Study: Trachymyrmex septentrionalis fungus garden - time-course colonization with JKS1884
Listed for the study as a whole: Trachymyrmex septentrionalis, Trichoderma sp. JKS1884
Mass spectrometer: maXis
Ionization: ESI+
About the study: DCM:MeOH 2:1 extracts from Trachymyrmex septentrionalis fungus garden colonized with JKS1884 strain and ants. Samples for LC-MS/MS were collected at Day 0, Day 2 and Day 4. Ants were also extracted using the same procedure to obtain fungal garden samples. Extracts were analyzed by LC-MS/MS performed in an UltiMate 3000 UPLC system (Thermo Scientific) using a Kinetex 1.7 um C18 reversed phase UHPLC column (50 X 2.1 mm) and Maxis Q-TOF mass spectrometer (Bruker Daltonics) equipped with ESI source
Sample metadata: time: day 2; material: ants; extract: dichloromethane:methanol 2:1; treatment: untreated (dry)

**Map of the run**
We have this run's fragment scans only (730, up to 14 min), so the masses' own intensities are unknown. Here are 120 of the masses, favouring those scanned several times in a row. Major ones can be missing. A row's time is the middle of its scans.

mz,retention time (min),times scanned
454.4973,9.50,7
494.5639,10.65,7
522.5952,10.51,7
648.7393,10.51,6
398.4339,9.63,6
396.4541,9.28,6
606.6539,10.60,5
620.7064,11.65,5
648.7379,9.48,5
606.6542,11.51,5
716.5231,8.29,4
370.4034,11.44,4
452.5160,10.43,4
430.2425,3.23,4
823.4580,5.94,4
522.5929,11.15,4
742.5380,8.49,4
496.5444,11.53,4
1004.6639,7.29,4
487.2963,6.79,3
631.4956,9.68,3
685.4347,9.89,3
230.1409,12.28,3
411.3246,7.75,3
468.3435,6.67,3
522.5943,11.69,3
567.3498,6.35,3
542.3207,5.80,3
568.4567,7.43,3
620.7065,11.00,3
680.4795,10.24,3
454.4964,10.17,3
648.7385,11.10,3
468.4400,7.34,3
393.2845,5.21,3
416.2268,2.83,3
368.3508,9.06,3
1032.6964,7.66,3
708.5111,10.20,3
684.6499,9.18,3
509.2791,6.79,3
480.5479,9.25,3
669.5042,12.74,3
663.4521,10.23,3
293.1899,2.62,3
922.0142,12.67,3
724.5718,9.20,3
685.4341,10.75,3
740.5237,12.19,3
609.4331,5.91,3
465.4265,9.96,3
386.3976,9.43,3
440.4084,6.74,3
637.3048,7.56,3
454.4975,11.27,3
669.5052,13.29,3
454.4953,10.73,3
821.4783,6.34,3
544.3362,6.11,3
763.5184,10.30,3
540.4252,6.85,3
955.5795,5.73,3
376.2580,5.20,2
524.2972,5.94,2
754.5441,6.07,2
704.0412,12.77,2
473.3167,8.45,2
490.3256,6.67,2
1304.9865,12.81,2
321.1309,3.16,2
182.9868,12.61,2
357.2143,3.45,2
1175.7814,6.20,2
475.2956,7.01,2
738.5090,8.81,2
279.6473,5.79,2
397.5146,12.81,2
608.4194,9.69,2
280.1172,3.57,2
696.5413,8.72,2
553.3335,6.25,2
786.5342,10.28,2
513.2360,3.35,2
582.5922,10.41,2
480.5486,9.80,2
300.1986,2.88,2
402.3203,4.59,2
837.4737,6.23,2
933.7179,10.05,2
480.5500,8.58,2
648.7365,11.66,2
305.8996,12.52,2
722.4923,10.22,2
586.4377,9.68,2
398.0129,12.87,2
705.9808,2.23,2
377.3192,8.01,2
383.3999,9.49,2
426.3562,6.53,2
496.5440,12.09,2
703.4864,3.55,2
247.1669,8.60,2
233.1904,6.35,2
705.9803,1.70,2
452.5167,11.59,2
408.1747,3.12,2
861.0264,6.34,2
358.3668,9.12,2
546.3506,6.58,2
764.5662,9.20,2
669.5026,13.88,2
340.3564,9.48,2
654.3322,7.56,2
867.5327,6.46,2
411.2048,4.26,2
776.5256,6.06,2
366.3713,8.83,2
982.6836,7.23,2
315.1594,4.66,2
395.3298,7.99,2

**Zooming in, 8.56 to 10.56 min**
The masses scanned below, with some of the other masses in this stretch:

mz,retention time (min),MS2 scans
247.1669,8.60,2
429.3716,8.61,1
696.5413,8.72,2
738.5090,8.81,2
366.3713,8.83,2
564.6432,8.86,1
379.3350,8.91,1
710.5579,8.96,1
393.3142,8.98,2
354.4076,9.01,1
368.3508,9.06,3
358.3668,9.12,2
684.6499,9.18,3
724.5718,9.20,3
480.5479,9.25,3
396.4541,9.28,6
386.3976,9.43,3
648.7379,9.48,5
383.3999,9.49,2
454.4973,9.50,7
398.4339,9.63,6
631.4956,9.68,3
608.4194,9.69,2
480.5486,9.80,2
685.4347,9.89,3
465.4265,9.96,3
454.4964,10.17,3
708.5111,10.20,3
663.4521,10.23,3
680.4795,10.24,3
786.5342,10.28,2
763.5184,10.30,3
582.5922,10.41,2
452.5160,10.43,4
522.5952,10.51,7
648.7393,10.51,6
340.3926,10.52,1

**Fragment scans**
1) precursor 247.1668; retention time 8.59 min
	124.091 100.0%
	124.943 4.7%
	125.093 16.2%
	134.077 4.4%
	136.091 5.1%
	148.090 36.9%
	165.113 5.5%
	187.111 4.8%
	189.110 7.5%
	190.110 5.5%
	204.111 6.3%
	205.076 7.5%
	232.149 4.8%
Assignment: The ion is C12H19N6+. This scan alone may not settle the call. Some main peaks are unassigned, so the spectrum may be mixed.

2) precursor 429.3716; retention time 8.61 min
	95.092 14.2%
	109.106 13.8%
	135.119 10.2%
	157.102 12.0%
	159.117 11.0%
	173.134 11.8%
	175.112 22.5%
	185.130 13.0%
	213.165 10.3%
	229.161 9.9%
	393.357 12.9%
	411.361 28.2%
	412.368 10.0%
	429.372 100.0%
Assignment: The ion is C29H49O2+. This scan alone may not settle the call.

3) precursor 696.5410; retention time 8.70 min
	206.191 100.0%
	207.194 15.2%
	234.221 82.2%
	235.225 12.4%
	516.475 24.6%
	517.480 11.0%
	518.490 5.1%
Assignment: Tentatively the lipid HexCer 34:3;O2 (C40H73NO8, [M+H]+).
Assigned peaks:
  m/z 206.191 C14H24N+
  m/z 234.221 C16H28N+

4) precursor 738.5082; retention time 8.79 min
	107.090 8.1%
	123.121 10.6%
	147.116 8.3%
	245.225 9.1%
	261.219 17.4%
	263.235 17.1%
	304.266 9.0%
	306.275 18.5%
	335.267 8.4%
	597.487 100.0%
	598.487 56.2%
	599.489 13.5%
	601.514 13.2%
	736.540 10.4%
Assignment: The ion is C41H73NO8P+.

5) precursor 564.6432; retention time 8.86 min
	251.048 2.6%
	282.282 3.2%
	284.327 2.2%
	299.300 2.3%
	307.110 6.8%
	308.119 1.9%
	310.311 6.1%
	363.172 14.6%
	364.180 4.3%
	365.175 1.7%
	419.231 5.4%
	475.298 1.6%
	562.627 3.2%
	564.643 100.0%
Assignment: Ion formula probably C39H82N+. This scan alone may not settle the call.

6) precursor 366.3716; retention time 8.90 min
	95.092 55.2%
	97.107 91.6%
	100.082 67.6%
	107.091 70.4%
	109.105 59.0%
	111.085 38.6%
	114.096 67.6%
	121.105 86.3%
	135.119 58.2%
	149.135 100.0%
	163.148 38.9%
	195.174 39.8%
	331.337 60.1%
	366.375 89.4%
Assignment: Ion formula probably C24H48NO+. This scan alone may not settle the call. Some main peaks are unassigned, so the spectrum may be mixed.

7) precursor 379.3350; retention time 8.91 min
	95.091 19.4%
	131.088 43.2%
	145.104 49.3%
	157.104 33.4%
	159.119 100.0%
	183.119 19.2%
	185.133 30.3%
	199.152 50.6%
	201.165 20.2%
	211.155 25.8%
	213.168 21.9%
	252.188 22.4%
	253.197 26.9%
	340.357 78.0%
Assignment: Ion formula probably C28H43+. This spectrum alone may not be enough to confirm it. Some main peaks are unassigned, so the spectrum may be mixed.

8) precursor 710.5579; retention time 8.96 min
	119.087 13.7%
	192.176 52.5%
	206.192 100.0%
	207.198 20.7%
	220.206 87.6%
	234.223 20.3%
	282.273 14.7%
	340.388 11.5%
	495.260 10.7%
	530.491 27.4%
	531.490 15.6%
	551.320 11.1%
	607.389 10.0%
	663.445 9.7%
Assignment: Tentatively the lipid HexCer 35:3;O2 (C41H75NO8, [M+H]+). This scan alone may not settle the call.
Assigned peaks:
  m/z 119.087 C9H11+
  m/z 192.176 C13H22N+
  m/z 206.192 C14H24N+
  m/z 220.206 C15H26N+
  m/z 234.223 C16H28N+

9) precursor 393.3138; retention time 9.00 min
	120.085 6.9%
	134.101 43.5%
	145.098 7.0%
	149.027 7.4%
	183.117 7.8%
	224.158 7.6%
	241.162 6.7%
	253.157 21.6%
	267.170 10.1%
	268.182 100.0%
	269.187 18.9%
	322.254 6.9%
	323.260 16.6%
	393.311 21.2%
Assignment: Ion formula probably C28H41O+.

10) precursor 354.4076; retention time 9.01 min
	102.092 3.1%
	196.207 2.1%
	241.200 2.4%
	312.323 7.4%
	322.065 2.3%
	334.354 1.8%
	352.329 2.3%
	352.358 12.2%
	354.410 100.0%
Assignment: Ion formula probably C24H52N+. This scan alone may not settle the call.

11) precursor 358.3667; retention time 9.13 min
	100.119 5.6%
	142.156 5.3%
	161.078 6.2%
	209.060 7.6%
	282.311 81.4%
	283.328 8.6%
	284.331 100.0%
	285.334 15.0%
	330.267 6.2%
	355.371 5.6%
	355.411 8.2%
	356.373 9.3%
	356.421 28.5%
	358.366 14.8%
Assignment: The ion is C22H48NO2+. This scan alone may not settle the call. Some main peaks are unassigned, so the spectrum may be mixed.

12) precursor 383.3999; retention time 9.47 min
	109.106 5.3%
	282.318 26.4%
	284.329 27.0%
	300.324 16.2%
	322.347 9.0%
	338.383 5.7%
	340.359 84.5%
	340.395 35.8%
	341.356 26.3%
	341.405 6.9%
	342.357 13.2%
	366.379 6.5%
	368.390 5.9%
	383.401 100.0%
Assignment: The ion is C24H51N2O+.
Possible structures for C24H50N2O [M+H]+ (probability):
  CCCCCCCCCCCCCCCCCCNCCCCNC(C)=O (0.14)
  none of these (0.86)
Assigned peaks:
  m/z 282.318 C19H40N+
  m/z 322.347 C22H44N+
  m/z 340.359 C22H46NO+
  m/z 340.395 C23H50N+
  m/z 341.356 C21H45N2O+
  m/z 383.401 precursor

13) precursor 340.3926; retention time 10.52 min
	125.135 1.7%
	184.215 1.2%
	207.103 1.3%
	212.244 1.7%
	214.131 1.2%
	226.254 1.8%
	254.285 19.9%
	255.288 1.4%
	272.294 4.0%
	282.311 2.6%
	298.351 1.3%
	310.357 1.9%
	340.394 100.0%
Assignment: The ion is C23H50N+. Class: Organonitrogen compounds.
Assigned peaks:
  m/z 226.254 C15H32N+
  m/z 254.285 C17H36N+
  m/z 340.394 precursor

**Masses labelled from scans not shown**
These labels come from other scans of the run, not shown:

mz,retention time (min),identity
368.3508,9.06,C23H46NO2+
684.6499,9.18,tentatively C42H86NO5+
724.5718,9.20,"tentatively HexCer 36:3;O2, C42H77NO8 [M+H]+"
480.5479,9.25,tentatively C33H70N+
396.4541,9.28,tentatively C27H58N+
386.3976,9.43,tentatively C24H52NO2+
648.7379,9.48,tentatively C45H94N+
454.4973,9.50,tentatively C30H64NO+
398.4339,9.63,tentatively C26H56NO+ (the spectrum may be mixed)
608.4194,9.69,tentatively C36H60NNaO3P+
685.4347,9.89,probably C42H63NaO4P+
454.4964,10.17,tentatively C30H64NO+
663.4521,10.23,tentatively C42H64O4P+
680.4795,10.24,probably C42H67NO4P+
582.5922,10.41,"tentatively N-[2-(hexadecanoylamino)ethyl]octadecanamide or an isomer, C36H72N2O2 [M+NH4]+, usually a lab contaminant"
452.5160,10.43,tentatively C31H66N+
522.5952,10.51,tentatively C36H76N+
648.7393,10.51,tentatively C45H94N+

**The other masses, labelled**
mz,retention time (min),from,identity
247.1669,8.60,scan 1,probably C12H19N6+ (the spectrum may be mixed)
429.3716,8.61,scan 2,probably C29H49O2+
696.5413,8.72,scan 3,"tentatively HexCer 34:3;O2, C40H73NO8 [M+H]+"
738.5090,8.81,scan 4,probably C41H73NO8P+
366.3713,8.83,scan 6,tentatively C24H48NO+ (the spectrum may be mixed)
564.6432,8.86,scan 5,tentatively C39H82N+
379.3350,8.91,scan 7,tentatively C28H43+ (the spectrum may be mixed)
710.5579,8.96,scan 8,"tentatively HexCer 35:3;O2, C41H75NO8 [M+H]+"
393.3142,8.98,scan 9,tentatively C28H41O+
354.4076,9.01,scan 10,tentatively C24H52N+
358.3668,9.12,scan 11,probably C22H48NO2+ (the spectrum may be mixed)
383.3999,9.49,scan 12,C24H51N2O+
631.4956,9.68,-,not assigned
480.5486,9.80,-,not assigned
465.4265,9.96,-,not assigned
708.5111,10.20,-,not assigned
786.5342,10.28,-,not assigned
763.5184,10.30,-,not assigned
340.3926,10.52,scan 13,C23H50N+